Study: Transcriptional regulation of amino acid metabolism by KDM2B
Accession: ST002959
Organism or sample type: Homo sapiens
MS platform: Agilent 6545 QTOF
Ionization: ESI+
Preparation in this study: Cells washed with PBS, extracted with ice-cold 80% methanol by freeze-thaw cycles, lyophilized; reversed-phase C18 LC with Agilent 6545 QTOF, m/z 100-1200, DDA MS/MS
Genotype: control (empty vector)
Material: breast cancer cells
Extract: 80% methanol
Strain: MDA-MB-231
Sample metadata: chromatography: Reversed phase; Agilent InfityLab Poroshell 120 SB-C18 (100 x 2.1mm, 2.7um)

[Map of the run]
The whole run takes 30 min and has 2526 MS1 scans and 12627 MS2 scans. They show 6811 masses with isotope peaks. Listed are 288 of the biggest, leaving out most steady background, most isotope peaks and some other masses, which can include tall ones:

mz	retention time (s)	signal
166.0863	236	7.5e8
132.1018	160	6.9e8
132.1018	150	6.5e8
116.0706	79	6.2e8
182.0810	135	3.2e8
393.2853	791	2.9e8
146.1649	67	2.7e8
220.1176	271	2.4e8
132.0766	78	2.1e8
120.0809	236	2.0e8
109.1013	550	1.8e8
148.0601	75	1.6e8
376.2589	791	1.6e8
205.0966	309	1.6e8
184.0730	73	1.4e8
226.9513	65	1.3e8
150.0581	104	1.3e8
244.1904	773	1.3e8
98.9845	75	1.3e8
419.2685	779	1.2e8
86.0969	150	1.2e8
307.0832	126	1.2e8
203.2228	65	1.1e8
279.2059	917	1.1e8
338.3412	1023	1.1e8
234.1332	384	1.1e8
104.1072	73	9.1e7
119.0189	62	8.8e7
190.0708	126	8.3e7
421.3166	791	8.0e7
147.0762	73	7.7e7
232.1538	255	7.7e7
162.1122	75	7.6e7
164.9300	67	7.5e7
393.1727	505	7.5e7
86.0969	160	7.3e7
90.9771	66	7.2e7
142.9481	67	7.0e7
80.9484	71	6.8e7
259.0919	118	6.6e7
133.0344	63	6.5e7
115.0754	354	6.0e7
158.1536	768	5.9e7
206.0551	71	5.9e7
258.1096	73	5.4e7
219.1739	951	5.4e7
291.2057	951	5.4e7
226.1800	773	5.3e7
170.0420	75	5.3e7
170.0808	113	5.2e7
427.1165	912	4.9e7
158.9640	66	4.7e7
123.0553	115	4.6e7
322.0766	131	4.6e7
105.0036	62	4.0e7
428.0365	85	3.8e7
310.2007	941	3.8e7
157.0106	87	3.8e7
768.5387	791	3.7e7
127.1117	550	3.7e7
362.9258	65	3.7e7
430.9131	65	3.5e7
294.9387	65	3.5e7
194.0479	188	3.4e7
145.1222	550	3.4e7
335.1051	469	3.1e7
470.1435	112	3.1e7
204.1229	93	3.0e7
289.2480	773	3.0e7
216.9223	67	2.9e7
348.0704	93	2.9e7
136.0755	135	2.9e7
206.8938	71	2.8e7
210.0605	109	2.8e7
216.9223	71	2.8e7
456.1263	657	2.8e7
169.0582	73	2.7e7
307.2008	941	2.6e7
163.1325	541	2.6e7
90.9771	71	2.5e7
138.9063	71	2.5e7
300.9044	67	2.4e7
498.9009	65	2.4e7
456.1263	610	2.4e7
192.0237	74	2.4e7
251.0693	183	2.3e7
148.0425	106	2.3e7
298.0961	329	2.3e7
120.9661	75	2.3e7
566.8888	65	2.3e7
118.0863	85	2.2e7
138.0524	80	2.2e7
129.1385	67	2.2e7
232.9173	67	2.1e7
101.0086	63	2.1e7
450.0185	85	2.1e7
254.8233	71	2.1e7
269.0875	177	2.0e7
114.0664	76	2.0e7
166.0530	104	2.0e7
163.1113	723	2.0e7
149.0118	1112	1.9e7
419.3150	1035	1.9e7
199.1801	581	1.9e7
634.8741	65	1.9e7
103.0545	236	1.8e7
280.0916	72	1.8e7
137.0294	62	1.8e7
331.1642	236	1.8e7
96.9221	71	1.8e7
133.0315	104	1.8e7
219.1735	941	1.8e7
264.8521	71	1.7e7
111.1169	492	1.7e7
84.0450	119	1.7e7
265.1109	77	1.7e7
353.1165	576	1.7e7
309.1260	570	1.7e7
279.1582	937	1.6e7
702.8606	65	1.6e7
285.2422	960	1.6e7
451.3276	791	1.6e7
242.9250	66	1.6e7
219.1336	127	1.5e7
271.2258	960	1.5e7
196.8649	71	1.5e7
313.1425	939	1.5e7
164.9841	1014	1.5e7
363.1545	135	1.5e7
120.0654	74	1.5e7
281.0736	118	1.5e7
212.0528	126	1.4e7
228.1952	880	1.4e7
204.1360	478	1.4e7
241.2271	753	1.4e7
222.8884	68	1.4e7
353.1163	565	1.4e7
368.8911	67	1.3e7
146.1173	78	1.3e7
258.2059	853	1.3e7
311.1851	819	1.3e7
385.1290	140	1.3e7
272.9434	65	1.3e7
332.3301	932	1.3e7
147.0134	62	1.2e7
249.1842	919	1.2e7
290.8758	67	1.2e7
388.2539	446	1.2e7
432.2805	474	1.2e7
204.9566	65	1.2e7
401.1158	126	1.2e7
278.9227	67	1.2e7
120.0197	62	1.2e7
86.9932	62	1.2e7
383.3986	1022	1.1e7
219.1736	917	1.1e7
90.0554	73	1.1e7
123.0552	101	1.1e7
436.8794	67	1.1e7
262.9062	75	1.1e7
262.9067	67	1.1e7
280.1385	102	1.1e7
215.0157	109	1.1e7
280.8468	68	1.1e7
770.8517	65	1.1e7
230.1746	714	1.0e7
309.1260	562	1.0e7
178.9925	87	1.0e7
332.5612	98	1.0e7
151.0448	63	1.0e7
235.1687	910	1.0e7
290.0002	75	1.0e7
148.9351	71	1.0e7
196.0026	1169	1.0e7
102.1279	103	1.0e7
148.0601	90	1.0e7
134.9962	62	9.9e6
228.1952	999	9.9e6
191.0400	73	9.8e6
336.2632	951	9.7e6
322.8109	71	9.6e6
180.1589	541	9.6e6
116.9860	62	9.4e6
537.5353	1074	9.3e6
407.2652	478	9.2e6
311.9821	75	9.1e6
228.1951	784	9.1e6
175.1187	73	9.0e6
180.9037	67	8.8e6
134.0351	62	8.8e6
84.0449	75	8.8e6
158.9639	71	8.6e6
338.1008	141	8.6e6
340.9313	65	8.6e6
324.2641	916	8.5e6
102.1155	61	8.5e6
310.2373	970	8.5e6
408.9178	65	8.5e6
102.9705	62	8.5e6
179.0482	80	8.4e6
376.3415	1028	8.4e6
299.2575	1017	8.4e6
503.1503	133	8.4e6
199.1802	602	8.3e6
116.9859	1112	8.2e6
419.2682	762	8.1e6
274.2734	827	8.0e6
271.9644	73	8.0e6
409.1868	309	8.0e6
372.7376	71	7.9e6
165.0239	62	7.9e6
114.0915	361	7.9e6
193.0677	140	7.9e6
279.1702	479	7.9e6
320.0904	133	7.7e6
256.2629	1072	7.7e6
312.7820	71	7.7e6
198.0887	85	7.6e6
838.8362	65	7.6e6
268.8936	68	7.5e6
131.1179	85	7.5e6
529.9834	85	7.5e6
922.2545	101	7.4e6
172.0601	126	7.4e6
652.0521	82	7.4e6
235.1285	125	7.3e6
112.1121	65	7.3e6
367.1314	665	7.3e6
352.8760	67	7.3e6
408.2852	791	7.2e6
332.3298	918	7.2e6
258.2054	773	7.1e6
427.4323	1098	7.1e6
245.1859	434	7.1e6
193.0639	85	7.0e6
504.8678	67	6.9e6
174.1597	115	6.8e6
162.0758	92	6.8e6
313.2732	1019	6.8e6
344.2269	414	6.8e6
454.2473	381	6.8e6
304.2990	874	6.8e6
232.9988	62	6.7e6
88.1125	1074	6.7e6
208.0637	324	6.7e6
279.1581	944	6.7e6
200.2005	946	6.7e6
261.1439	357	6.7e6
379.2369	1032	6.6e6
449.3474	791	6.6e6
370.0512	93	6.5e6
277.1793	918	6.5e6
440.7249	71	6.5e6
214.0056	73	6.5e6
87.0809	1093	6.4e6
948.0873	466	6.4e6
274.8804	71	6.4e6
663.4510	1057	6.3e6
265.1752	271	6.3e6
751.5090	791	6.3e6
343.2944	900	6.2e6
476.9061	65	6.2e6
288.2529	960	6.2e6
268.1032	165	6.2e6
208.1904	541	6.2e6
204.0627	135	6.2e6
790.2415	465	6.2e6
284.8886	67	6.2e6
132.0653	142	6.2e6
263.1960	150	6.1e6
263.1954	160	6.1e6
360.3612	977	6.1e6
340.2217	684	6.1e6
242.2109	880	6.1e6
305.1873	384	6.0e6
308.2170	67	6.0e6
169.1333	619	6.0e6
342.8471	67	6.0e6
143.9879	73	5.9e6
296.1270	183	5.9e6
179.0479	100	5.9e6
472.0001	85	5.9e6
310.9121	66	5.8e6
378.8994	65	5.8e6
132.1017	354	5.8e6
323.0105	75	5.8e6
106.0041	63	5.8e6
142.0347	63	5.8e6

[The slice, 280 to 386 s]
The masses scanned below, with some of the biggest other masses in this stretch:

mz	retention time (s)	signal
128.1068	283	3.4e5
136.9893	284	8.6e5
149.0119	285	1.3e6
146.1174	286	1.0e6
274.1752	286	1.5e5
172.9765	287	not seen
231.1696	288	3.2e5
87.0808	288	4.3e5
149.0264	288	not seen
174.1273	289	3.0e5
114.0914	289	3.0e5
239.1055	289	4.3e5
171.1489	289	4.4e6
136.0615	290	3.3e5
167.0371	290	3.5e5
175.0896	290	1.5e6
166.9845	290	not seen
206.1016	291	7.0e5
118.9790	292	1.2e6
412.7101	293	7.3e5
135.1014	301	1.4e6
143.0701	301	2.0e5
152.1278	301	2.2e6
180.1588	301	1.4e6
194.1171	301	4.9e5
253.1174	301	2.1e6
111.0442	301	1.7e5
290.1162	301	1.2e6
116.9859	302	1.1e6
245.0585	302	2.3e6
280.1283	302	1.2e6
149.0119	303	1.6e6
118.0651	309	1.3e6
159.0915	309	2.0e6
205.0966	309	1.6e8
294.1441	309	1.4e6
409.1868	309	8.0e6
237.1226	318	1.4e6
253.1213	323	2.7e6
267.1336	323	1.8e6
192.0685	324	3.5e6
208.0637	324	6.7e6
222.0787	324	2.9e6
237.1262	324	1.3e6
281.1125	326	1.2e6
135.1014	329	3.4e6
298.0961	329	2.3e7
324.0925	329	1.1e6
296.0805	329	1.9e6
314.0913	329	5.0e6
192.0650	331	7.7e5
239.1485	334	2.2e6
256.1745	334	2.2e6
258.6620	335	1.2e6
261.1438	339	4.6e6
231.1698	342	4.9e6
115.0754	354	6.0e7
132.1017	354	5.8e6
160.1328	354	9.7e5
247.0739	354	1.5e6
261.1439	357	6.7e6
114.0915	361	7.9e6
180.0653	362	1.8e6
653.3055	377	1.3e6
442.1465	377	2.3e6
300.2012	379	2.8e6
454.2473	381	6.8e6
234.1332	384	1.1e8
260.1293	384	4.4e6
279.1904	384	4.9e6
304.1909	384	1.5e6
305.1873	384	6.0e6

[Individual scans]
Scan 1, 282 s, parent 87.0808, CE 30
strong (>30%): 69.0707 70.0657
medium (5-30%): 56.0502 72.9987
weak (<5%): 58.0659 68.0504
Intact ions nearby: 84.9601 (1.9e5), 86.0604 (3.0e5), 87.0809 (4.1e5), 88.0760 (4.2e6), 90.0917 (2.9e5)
Losses from the precursor: H2O to 69.0707. Low-mass fragments fit 69.0707 C5H9+, 56.0502 C3H6N+. No confident formula. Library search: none.

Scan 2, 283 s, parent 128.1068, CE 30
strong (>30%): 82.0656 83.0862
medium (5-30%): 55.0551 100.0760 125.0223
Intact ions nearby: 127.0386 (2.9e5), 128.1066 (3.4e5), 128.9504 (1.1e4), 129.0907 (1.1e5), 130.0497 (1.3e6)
C7H14NO+; most likely C7H13NO as [M+H]+. No structure assigned. Confidence 0.80.
Ranked candidates for C7H13NO [M+H]+: N-Cyclohexylformamide, O=CNC1CCCCC1, p=0.41; Cyclohexanecarboxamide, NC(=O)C1CCCCC1, p=0.10; something else, p=0.49
Assigned peaks: m/z 55.0551 C4H7+ (C3H7NO lost); m/z 82.0656 C5H8N+ (C2H6O lost); m/z 83.0862 C6H11+ (CH3NO lost); m/z 100.0760 C5H10NO+ (C2H4 lost)

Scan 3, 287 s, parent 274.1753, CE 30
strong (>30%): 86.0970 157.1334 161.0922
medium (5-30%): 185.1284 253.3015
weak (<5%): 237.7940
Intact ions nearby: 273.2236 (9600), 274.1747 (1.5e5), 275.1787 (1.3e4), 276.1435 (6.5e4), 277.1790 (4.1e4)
C12H24N3O4+; most likely C12H23N3O4 as [M+H]+. No structure assigned. Confidence 0.97. Class: Polypeptides.
Ranked candidates for C12H23N3O4 [M+H]+: Ile-Ala-Ala, CCC(C)C(N)C(=O)NC(C)C(=O)NC(C)C(=O)O, p=0.13; Leu-Ala-Ala, CC(C)CC(N)C(=O)NC(C)C(=O)NC(C)C(=O)O, p=0.07; Ala-Ile-Ala, CCC(C)C(NC(=O)C(C)N)C(=O)NC(C)C(=O)O, p=0.05; Ala-Leu-Ala, CC(C)CC(NC(=O)C(C)N)C(=O)NC(C)C(=O)O, p=0.03; something else, p=0.72
Assigned peaks: m/z 86.0970 C5H12N+ (C7H12N2O4 lost); m/z 157.1334 C8H17N2O+ (C4H7NO3 lost); m/z 161.0922 C6H13N2O3+ (C6H11NO lost); m/z 185.1284 C9H17N2O2+ (C3H7NO2 lost)

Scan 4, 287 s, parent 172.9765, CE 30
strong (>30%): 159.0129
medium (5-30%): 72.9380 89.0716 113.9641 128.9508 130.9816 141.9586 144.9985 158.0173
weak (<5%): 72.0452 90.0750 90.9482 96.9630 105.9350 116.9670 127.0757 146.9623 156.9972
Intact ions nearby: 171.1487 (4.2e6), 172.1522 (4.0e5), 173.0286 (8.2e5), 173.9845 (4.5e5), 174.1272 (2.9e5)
Reads as inorganic or metal-containing ion. Confidence 0.80.

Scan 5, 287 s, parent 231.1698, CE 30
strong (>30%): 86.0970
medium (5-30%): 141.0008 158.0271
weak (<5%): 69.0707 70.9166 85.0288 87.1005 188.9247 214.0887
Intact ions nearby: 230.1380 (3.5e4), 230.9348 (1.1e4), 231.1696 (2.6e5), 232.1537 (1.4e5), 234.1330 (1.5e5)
[M+H]+ of C11H22N2O3; a weak lead is H-Ile-Val-OH, CCC(C)C(N)C(=O)NC(C(=O)O)C(C)C or something close to it. Confidence 0.50. Class: Carboxylic acids and derivatives.
Assigned peaks: m/z 86.0970 C5H12N+ (C6H11NO3 lost)

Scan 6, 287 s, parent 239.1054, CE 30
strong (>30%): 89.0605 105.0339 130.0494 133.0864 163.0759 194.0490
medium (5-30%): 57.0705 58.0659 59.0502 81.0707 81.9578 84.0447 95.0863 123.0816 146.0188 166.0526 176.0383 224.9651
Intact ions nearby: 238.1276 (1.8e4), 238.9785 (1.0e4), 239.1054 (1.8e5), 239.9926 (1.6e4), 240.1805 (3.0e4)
C8H19N2O4S+; most likely C8H15NO4S as [M+NH4]+. No structure assigned. Confidence 0.86. Class: Carboxylic acids and derivatives.
Assigned peaks: m/z 57.0705 C4H9+ (C4H10N2O4S lost); m/z 58.0659 C3H8N+ (C5H11NO4S lost); m/z 59.0502 C3H7O+ (C5H12N2O3S lost); m/z 81.0707 C6H9+; m/z 84.0447 C4H6NO+; m/z 89.0605 C4H9O2+ (C4H10N2O2S lost); m/z 95.0863 C7H11+; m/z 105.0339 C7H5O+; m/z 123.0816 C8H11O+; m/z 130.0494 C5H8NO3+; m/z 133.0864 C6H13O3+ (C2H6N2OS lost); m/z 176.0383 C6H10NO3S+; m/z 194.0490 C6H12NO4S+ (C2H7N lost)

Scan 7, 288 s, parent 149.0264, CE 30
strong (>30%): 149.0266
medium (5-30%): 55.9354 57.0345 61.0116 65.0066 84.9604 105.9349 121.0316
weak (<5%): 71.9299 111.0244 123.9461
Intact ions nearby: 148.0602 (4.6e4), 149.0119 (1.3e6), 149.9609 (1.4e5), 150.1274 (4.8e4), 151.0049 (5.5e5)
Ion formula probably C5H9O3S+. This spectrum alone may not be enough to confirm it. Confidence 0.84.
Assigned peaks: m/z 57.0345 C3H5O+ (C2H4O2S lost); m/z 61.0116 C2H5S+ (C3H4O3 lost); m/z 65.0066 CH5OS+ (C4H4O2 lost); m/z 121.0316 C4H9O2S+ (CO lost); m/z 149.0266 precursor

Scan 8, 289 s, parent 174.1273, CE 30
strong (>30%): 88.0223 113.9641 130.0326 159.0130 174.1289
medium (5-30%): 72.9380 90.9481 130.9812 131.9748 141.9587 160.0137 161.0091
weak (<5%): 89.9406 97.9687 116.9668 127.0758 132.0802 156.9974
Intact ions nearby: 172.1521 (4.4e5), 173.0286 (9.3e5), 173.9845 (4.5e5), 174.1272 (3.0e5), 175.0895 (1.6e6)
Ion formula probably C12H16N+. Another ion of the same compound would help confirm this. Much of the strong signal is not assigned to this ion. The spectrum may be mixed.

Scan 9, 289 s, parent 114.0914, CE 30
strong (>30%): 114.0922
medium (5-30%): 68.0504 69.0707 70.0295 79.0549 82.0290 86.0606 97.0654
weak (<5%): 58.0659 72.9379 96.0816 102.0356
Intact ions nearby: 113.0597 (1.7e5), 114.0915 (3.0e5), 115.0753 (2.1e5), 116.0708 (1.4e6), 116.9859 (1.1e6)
[M+H]+ of C6H11NO, probably Caprolactam, OC1=NCCCCC1. Confidence 0.76.
Ranked candidates for C6H11NO [M+H]+: Caprolactam, OC1=NCCCCC1, p=0.76; something else, p=0.24
Assigned peaks: m/z 58.0659 C3H8N+ (C3H4O lost); m/z 68.0504 C4H6N+ (C2H6O lost); m/z 69.0707 C5H9+ (CH3NO lost); m/z 70.0295 C3H4NO+ (C3H8 lost); m/z 79.0549 C6H7+ (H2O + NH3 lost); m/z 86.0606 C4H8NO+ (C2H4 lost); m/z 96.0816 C6H10N+ (H2O lost); m/z 97.0654 C6H9O+ (NH3 lost); m/z 114.0922 precursor

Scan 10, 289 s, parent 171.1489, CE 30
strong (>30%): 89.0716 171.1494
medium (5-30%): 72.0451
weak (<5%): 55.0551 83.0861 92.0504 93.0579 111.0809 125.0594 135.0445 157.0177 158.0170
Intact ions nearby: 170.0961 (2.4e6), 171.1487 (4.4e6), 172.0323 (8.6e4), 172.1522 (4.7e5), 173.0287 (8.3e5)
Tentatively 3-Cyclohexyl-1,1-dimethylurea, CN(C)C(=O)NC1CCCCC1 (C9H18N2O, [M+H]+). Confidence 0.65.
Ranked candidates for C9H18N2O [M+H]+: 3-Cyclohexyl-1,1-dimethylurea, CN(C)C(=O)NC1CCCCC1, p=0.65; something else, p=0.35
Assigned peaks: m/z 72.0451 C3H6NO+ (C6H13N lost); m/z 83.0861 C6H11+ (C3H8N2O lost); m/z 89.0716 C3H9N2O+ (C6H10 lost); m/z 171.1494 precursor

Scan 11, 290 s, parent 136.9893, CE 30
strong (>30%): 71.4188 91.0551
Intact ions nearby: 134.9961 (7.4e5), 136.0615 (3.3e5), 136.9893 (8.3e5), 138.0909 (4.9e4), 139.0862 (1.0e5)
Likely iron adduct ion: FeC2H9O3+. This scan alone may not settle the call. Confidence 0.94.

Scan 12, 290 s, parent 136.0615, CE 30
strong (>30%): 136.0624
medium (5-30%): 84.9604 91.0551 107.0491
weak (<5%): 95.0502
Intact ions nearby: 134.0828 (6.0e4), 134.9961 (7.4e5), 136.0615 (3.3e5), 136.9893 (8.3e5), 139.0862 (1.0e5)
Ion formula probably C5H6N5+.

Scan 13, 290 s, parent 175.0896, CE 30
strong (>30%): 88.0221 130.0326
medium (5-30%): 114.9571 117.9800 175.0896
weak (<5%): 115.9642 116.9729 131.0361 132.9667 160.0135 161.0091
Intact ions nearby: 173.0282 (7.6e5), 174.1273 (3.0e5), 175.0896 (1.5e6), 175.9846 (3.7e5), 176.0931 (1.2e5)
C7H15N2OS+; most likely C7H14N2OS as [M+H]+. No structure assigned. Confidence 0.89.
Ranked candidates for C7H14N2OS [M+H]+: N,N-dimethylmorpholine-4-carbothioamide, CN(C)C(=S)N1CCOCC1, p=0.37; something else, p=0.63
Assigned peaks: m/z 88.0221 C3H6NS+ (C4H9NO lost); m/z 130.0326 C5H8NOS+ (C2H7N lost); m/z 175.0896 precursor

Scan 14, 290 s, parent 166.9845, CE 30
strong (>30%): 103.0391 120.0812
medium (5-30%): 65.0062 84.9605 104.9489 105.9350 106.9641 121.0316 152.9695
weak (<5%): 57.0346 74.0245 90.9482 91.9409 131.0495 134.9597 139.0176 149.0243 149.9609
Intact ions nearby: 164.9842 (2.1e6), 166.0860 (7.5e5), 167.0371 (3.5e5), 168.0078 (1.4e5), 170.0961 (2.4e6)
Reads as inorganic or metal-containing ion. Confidence 0.80.

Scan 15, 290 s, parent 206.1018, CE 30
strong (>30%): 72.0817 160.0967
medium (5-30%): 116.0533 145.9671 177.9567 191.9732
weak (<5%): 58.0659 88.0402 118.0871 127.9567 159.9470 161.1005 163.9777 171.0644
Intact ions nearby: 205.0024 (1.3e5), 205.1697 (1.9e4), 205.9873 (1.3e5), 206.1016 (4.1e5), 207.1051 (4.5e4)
C8H16NO5+; most likely C8H15NO5 as [M+H]+. No structure assigned. Confidence 0.86. Class: Carboxylic acids and derivatives.
Ranked candidates for C8H15NO5 [M+H]+: CC(C)C(NC(=O)C(O)CO)C(=O)O (in silico), p=0.12; something else, p=0.88
Assigned peaks: m/z 72.0817 C4H10N+ (C4H6O5 lost); m/z 160.0967 C7H14NO3+ (CH2O2 lost)

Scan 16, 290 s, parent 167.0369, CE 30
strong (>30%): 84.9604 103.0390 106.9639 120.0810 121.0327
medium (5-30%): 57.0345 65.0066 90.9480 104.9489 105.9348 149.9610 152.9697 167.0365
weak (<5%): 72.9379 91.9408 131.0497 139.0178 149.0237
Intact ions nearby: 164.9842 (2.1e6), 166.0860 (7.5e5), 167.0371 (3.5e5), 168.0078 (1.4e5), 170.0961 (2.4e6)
Losses from the precursor: CH2O2 to 121.0327. Low-mass fragments fit 103.0390 C4H7O3+. No confident formula. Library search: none.

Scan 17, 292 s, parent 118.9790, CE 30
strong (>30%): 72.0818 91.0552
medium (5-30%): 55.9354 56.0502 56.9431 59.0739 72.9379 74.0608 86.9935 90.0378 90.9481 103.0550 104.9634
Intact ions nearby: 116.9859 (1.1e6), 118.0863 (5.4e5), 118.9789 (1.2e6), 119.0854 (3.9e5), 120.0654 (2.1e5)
No confident formula. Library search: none.

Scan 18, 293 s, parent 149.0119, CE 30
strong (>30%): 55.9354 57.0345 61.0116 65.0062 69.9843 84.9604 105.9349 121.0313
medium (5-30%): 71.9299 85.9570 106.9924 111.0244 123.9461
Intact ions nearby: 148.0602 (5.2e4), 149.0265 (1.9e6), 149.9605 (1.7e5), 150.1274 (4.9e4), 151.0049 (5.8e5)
Reads as inorganic or metal-containing ion. This scan alone may not settle the call. Confidence 0.78.

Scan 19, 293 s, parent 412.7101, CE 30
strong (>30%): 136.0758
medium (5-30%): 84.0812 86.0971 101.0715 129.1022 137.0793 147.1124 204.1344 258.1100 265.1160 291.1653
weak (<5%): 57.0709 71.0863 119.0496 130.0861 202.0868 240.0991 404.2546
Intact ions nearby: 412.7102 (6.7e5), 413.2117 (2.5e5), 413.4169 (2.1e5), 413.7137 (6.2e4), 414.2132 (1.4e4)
Low-mass fragments fit 136.0758 C8H10NO+, 101.0715 C4H9N2O+, 86.0971 C5H12N+, 84.0812 C5H10N+. Possible markers: 136.0758 (tyrosine immonium). No confident formula. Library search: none.

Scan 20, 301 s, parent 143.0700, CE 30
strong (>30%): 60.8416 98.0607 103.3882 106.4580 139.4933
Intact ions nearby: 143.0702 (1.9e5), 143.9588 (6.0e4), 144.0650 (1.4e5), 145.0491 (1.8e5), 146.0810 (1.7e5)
Ion formula probably C7H11O3+. Possibly formed in the source.

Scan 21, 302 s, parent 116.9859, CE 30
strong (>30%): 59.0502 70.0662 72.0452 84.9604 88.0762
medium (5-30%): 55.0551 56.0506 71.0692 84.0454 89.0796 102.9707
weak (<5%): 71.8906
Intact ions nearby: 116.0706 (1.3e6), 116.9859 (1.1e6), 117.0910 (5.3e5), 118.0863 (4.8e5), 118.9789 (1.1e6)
Losses from the precursor: CH4O to 84.9604. No confident formula. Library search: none.

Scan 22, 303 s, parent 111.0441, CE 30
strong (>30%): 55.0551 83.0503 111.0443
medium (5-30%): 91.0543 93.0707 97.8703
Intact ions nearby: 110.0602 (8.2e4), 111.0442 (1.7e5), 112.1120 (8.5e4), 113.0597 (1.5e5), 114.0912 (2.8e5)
Composition C6H7O2+; not identified further. This scan alone may not settle the call. Confidence 0.98.
Assigned peaks: m/z 55.0551 C4H7+ (C2O2 lost); m/z 83.0503 C5H7O+ (CO lost); m/z 111.0443 precursor

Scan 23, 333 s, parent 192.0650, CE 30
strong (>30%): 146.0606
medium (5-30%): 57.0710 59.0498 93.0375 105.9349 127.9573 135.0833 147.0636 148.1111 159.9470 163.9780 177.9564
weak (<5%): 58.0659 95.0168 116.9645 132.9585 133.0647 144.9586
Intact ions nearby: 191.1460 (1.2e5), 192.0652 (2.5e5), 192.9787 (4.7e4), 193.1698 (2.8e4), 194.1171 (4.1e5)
C10H10NO3+; most likely C10H9NO3 as [M+H]+. No structure assigned. Confidence 0.83.
Ranked candidates for C10H9NO3 [M+H]+: 5-hydroxyindole-3-acetic acid, O=C(O)Cc1c[nH]c2ccc(O)cc12, p=0.07; (2-oxo-2,3-dihydro-1H-indol-3-yl)acetic acid, O=C(O)CC1C(O)=Nc2ccccc21, p=0.04; something else, p=0.89
Assigned peaks: m/z 146.0606 C9H8NO+ (CH2O2 lost)

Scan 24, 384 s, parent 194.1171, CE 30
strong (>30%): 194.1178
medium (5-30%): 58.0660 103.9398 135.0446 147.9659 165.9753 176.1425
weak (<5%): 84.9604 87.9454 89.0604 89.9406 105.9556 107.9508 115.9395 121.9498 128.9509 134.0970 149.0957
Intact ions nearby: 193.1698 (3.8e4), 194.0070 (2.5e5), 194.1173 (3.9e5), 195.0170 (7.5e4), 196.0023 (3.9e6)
Ion formula probably C11H16NO2+. This scan alone may not settle the call.

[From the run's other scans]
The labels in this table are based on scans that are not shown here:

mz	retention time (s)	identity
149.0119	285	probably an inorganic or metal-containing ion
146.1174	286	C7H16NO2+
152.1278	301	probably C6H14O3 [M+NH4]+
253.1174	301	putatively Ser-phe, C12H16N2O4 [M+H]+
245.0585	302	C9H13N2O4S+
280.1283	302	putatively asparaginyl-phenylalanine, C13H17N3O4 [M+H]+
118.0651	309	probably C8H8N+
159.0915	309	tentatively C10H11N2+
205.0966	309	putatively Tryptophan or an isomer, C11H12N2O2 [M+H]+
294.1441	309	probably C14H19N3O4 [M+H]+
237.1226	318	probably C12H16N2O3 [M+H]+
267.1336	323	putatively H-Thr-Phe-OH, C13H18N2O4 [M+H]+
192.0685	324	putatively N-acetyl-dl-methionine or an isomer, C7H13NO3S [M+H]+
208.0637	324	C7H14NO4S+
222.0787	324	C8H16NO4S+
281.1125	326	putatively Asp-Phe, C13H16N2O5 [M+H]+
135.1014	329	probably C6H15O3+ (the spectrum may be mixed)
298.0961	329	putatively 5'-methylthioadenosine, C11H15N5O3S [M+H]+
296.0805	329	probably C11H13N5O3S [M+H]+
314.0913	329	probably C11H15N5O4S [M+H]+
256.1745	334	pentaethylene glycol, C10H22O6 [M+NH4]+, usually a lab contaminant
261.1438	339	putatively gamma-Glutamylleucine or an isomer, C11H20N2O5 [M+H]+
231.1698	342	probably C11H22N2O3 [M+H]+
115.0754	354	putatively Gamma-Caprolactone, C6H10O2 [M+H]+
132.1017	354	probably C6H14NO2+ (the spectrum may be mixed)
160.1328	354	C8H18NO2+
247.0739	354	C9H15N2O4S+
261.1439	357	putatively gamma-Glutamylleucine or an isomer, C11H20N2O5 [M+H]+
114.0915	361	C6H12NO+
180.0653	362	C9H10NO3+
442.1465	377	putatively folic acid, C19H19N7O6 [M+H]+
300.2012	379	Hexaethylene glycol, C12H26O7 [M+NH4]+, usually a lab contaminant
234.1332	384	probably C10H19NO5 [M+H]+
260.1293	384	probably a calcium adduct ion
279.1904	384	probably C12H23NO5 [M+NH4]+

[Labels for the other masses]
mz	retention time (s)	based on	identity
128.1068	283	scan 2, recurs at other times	probably C7H13NO [M+H]+ (perhaps background, or a peak's tail)
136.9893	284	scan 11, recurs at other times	probably an iron adduct ion (perhaps background, or a peak's tail)
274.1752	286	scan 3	probably C12H23N3O4 [M+H]+
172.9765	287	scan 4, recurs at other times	probably an inorganic or metal-containing ion (not in the survey scan, so doubtful) (perhaps background, or a peak's tail)
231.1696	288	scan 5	tentatively H-Ile-Val-OH or an isomer, C11H22N2O3 [M+H]+
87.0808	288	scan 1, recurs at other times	no label (perhaps background, or a peak's tail)
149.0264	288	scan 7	tentatively C5H9O3S+ (not in the survey scan, so doubtful)
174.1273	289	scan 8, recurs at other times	tentatively C12H16N+ (the spectrum may be mixed) (perhaps background, or a peak's tail)
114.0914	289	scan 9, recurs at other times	likely Caprolactam, C6H11NO [M+H]+, usually a lab contaminant (perhaps background, or a peak's tail)
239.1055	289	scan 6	probably C8H15NO4S [M+NH4]+
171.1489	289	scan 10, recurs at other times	tentatively 3-Cyclohexyl-1,1-dimethylurea, C9H18N2O [M+H]+ (perhaps background, or a peak's tail)
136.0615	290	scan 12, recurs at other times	tentatively C5H6N5+ (perhaps background, or a peak's tail)
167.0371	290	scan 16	no label
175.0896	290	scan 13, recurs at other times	probably C7H14N2OS [M+H]+ (perhaps background, or a peak's tail)
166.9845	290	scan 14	probably an inorganic or metal-containing ion (not in the survey scan, so doubtful)
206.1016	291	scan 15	probably C8H15NO5 [M+H]+
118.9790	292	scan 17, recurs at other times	no label (perhaps background, or a peak's tail)
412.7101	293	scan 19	no label
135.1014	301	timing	probably [M+H]+ of the molecule that gives 152.1278 (C6H14O3)
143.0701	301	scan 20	tentatively C7H11O3+
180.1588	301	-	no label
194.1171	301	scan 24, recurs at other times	tentatively C11H16NO2+ (perhaps background, or a peak's tail)
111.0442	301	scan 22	probably C6H7O2+
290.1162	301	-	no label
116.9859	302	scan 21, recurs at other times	no label (perhaps background, or a peak's tail)
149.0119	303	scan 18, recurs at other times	probably an inorganic or metal-containing ion (perhaps background, or a peak's tail)
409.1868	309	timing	probably [2M+H]+ of the molecule that gives 205.0966 (putatively Tryptophan or an isomer)
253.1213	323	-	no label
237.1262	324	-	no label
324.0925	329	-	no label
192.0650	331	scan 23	probably C10H9NO3 [M+H]+
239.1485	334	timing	probably [M+H]+ of the molecule that gives 256.1745 (pentaethylene glycol), usually a lab contaminant
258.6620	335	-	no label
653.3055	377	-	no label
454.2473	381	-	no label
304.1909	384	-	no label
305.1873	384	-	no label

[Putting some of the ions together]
- At 301 s, 2 masses probably come from one molecule, C6H14O3: 152.1278 [M+NH4]+ and 135.1014 [M+H]+.
- At 309 s, 2 masses probably come from one molecule, putatively Tryptophan or an isomer (C11H12N2O2): 205.0966 [M+H]+ and 409.1868 [2M+H]+.
- At 334 s, 2 masses probably come from one molecule, pentaethylene glycol (C10H22O6), usually a lab contaminant: 256.1745 [M+NH4]+ and 239.1485 [M+H]+.